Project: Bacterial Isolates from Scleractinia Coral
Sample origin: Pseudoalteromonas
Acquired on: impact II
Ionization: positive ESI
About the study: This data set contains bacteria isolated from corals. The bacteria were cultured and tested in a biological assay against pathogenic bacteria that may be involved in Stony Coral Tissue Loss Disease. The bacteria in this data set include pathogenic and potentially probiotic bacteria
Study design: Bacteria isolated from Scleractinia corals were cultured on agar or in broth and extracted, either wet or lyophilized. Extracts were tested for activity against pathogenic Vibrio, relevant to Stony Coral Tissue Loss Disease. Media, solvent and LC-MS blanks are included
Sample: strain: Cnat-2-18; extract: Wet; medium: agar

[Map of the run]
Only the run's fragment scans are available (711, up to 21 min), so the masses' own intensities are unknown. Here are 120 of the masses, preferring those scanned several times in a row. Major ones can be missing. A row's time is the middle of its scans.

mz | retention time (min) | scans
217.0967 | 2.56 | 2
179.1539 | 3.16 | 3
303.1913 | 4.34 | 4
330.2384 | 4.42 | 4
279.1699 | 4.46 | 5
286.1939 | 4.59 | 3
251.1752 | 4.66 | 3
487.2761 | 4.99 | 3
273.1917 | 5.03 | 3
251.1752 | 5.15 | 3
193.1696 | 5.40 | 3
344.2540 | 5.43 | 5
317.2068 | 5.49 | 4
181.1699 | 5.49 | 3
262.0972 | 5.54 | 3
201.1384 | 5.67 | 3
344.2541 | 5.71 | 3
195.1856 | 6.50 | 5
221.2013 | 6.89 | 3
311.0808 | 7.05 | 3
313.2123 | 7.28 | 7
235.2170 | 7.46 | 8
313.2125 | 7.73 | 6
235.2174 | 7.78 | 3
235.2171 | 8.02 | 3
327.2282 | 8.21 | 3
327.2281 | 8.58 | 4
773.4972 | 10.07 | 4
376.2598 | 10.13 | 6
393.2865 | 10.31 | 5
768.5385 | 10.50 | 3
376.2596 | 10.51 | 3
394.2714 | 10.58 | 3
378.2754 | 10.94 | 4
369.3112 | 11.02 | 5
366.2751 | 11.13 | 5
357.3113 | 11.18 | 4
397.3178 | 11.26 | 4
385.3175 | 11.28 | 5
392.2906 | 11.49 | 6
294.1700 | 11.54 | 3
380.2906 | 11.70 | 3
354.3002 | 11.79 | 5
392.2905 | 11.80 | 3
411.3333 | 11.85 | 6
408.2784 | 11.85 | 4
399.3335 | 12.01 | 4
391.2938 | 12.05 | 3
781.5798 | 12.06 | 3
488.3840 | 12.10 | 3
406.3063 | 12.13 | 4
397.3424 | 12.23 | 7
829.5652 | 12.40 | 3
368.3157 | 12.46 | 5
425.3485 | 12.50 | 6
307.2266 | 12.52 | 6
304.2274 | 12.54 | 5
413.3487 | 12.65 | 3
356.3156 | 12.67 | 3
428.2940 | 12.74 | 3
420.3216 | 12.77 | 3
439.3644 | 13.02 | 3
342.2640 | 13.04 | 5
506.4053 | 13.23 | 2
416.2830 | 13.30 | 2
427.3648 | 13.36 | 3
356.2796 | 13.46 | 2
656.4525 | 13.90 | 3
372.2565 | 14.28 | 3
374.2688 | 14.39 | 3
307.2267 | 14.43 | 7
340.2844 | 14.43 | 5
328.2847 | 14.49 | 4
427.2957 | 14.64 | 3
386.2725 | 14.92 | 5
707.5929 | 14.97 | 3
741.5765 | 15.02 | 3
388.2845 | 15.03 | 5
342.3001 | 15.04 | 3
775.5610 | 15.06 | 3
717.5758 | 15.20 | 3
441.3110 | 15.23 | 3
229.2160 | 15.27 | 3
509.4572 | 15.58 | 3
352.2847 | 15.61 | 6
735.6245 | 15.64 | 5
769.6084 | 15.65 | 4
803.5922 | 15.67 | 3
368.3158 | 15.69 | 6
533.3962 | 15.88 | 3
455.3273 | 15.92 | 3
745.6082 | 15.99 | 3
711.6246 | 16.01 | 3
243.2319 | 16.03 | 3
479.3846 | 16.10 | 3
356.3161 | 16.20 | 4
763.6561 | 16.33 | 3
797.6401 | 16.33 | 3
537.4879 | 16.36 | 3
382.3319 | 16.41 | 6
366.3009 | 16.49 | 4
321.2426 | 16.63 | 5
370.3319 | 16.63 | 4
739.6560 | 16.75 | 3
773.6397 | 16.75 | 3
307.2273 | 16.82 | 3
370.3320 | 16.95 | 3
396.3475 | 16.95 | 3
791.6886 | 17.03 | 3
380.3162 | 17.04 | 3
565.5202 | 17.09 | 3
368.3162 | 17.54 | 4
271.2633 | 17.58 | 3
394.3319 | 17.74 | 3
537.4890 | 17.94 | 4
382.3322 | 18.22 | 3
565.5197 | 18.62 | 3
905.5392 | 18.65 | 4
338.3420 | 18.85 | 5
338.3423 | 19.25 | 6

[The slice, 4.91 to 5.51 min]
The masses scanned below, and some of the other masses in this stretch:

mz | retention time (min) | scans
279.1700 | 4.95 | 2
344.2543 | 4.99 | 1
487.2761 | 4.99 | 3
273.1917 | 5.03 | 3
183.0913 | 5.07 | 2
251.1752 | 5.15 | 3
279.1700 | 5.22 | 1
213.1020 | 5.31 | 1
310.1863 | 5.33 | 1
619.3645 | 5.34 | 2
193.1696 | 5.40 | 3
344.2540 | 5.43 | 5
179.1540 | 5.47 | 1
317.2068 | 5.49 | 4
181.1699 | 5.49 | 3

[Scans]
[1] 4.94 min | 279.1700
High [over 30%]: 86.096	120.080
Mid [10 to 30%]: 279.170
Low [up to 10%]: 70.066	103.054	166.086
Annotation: [M+H]+ of C15H22N2O3; a weak lead is H-Phe-Leu-OH, CC(C)CC(NC(=O)C(N)Cc1ccccc1)C(=O)O or something close to it. Class: Carboxylic acids and derivatives.

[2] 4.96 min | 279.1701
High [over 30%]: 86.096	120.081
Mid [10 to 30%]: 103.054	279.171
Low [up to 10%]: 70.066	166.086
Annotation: [M+H]+ of C15H22N2O3; a weak lead is H-Phe-Leu-OH, CC(C)CC(NC(=O)C(N)Cc1ccccc1)C(=O)O or something close to it. Class: Carboxylic acids and derivatives.

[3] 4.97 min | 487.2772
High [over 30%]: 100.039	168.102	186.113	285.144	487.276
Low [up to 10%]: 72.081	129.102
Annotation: Low-mass fragments fit 100.039 C4H6NO2+, 72.081 C4H10N+. Formula: undetermined. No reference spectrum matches.

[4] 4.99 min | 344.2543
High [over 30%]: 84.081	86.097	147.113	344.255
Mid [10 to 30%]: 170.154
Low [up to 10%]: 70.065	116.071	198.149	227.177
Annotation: Assigned ions: 147.113 C6H15N2O2+, 86.097 C5H12N+, 84.081 C5H10N+. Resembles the [M+H]+ spectrum of isoleucylisoleucyllysine (CCC(C)C(N)C(=O)NC(C(=O)NC(CCCCN)C(=O)O)C(C)CC, m/z 373.2809); the precursor differs by -CH3N. (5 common, 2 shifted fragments) That gives C17H33N3O4 ([M+H]+). The formula is firmer than the structure.

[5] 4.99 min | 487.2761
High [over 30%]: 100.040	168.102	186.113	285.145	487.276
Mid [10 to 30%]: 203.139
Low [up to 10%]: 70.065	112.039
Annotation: Low-mass fragments fit 100.040 C4H6NO2+. Formula candidates: C22H39N4O8+, score 0.36. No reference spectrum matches.

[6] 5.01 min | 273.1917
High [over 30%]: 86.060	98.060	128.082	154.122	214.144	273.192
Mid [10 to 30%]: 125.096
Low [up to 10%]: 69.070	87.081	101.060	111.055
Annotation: Likely formula C12H24N4O3 ([M+H]+, ion C12H25N4O3+). Class: Carboxylic acids and derivatives.
Chance of each structure for C12H24N4O3 [M+H]+: COC(=O)C(CC(C)C)NC(=O)CCCN=C(N)N (in silico), p=15% | none of these, p=85%

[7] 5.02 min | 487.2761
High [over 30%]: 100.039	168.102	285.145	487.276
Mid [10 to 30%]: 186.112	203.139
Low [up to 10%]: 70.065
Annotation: Low-mass fragments fit 100.039 C4H6NO2+, 70.065 C4H8N+. Formula candidates: C22H39N4O8+, score 0.37. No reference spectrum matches.

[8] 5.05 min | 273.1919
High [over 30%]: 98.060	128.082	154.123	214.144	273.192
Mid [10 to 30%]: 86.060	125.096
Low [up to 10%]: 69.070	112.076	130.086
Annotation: Likely formula C12H24N4O3 ([M+H]+, ion C12H25N4O3+). Class: Carboxylic acids and derivatives.
Chance of each structure for C12H24N4O3 [M+H]+: COC(=O)C(CC(C)C)NC(=O)CCCN=C(N)N (in silico), p=15% | none of these, p=85%

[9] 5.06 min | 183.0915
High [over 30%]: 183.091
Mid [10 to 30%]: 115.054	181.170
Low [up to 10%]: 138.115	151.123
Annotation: Tentative composition C12H11N2+.

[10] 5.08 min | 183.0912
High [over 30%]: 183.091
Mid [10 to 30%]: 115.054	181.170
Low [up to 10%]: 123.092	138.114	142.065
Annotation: Likely formula C12H10N2 ([M+H]+, ion C12H11N2+).
Chance of each structure for C12H10N2 [M+H]+: Harman, Cc1nccc2c1[nH]c1ccccc12, p=38% | Marinoquinoline A, Cc1nc2ccccc2c2cc[nH]c12, p=4% | none of these, p=58%

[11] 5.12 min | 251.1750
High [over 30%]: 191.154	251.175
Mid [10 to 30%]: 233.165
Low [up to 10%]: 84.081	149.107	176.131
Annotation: Ion formula C14H23N2O2+; adduct and structure open.

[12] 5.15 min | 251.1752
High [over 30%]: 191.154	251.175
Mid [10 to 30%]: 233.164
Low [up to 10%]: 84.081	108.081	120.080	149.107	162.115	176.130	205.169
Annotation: Assigned product ions: 233.164 C14H21N2O+, 191.154 C12H19N2+. Ion formula C14H23N2O2+; adduct and structure open.

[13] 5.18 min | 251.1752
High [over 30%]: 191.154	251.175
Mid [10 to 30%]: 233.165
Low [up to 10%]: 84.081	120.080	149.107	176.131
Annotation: Assigned ions: 233.165 C14H21N2O+, 191.154 C12H19N2+, 149.107 C9H13N2+. Ion formula C14H23N2O2+; adduct and structure open.

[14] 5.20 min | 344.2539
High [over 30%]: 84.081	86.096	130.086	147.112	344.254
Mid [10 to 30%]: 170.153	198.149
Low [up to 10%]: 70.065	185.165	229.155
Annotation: Assigned product ions: 198.149 C11H20NO2+, 170.153 C10H20NO+, 147.112 C6H15N2O2+, 130.086 C6H12NO2+, 86.096 C5H12N+, 84.081 C5H10N+. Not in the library, but it fragments like isoleucylisoleucyllysine (CCC(C)C(N)C(=O)NC(C(=O)NC(CCCCN)C(=O)O)C(C)CC) offset by -29.0265 = -CH3N. (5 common, 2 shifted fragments) Likely C17H33N3O4, observed as [M+H]+. The formula is firmer than the structure.

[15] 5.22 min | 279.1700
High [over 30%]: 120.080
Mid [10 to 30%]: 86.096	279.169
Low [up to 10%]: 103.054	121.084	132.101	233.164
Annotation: [M+H]+ of H-Phe-Leu-OH (C15H22N2O3); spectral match. N(C(=O)C(N)Cc1ccccc1)C(CC(C)C)C(=O)O Alternative with the same formula: Phenylalanylisoleucine (CCC(C)C(NC(=O)C(N)Cc1ccccc1)C(=O)O). Belongs to Carboxylic acids and derivatives.

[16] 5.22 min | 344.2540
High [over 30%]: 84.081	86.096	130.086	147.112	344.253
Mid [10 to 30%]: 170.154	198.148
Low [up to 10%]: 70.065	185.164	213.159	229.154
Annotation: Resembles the [M+H]+ spectrum of isoleucylisoleucyllysine (CCC(C)C(N)C(=O)NC(C(=O)NC(CCCCN)C(=O)O)C(C)CC, m/z 373.2809); the precursor differs by -CH3N. (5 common, 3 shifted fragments) Likely C17H33N3O4, observed as [M+H]+. The formula is firmer than the structure.

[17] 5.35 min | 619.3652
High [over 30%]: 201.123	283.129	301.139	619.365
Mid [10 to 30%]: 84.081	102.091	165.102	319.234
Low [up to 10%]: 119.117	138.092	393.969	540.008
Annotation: Likely formula C27H50N6O10 ([M+H]+, ion C27H51N6O10+). Class: Fatty Acyls.
Chance of each structure for C27H50N6O10 [M+H]+: Desferrioxamine G1, NCCCCCN(O)C(=O)CCC(O)=NCCCCCN(O)C(=O)CCC(O)=NCCCCCN(O)C(=O)CCC(=O)O, p=11% | none of these, p=89%

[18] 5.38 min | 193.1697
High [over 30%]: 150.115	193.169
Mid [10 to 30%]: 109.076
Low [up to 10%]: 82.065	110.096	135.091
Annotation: Assigned product ions: 135.091 C8H11N2+, 110.096 C7H12N+, 109.076 C6H9N2+, 82.065 C5H8N+. Likely formula C12H20N2 ([M+H]+, ion C12H21N2+).
Chance of each structure for C12H20N2 [M+H]+: 2,5-Diisobutylpyrazine, CC(C)Cc1cnc(CC(C)C)cn1, p=18% | 3-methyl-5-(2-methylpropyl)-2-propan-2-ylpyrazine, Cc1nc(CC(C)C)cnc1C(C)C, p=7% | 2,5-dibutylpyrazine, CCCCc1cnc(CCCC)cn1, p=4% | none of these, p=71%

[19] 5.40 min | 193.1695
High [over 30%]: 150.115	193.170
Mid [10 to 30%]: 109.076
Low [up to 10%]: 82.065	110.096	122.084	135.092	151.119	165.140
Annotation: Likely formula C12H20N2 ([M+H]+, ion C12H21N2+).
Chance of each structure for C12H20N2 [M+H]+: 2,5-Diisobutylpyrazine, CC(C)Cc1cnc(CC(C)C)cn1, p=18% | 3-methyl-5-(2-methylpropyl)-2-propan-2-ylpyrazine, Cc1nc(CC(C)C)cnc1C(C)C, p=7% | 2,5-dibutylpyrazine, CCCCc1cnc(CCCC)cn1, p=4% | none of these, p=71%

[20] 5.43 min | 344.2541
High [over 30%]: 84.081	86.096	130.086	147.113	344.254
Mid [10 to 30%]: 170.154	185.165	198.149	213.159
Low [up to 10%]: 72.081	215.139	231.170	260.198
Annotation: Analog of isoleucylisoleucyllysine (CCC(C)C(N)C(=O)NC(C(=O)NC(CCCCN)C(=O)O)C(C)CC); mass difference -29.0265, -CH3N. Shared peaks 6, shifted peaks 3. So [M+H]+ of C17H33N3O4. The link is tentative.

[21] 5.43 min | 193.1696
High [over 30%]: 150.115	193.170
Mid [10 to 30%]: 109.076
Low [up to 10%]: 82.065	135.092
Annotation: Likely formula C12H20N2 ([M+H]+, ion C12H21N2+).
Chance of each structure for C12H20N2 [M+H]+: 2,5-Diisobutylpyrazine, CC(C)Cc1cnc(CC(C)C)cn1, p=18% | 3-methyl-5-(2-methylpropyl)-2-propan-2-ylpyrazine, Cc1nc(CC(C)C)cnc1C(C)C, p=7% | 2,5-dibutylpyrazine, CCCCc1cnc(CCCC)cn1, p=4% | none of these, p=71%

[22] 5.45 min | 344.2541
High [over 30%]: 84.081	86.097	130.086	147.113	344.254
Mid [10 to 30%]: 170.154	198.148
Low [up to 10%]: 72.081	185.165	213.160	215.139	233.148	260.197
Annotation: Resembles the [M+H]+ spectrum of isoleucylisoleucyllysine (CCC(C)C(N)C(=O)NC(C(=O)NC(CCCCN)C(=O)O)C(C)CC, m/z 373.2809); the precursor differs by -CH3N. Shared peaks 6, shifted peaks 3. That gives C17H33N3O4 ([M+H]+). The formula is firmer than the structure.

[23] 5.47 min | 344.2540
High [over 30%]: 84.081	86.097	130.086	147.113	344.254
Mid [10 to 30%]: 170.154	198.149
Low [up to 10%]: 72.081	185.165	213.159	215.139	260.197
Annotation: Peaks explained: 147.113 C6H15N2O2+, 130.086 C6H12NO2+, 86.097 C5H12N+, 84.081 C5H10N+. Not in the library, but it fragments like isoleucylisoleucyllysine (CCC(C)C(N)C(=O)NC(C(=O)NC(CCCCN)C(=O)O)C(C)CC) offset by -29.0265 = -CH3N. 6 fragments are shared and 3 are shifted. So [M+H]+ of C17H33N3O4. The scaffold is a hypothesis.

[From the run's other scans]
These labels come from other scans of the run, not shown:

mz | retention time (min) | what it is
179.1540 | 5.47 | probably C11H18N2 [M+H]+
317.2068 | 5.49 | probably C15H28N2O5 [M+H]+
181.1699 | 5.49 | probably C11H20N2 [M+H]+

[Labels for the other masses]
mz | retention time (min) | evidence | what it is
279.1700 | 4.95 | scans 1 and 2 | tentatively H-Phe-Leu-OH or an isomer, C15H22N2O3 [M+H]+
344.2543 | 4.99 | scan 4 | probably C17H33N3O4 [M+H]+
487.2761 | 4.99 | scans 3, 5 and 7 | no label
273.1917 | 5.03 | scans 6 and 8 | probably C12H24N4O3 [M+H]+
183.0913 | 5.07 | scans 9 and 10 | probably C12H10N2 [M+H]+
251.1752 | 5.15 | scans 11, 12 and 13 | C14H23N2O2+
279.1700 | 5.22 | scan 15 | putatively H-Phe-Leu-OH or an isomer, C15H22N2O3 [M+H]+
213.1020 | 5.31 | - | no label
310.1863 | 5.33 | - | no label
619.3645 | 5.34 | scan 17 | probably C27H50N6O10 [M+H]+
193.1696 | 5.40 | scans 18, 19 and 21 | probably C12H20N2 [M+H]+
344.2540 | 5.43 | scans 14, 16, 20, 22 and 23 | probably C17H33N3O4 [M+H]+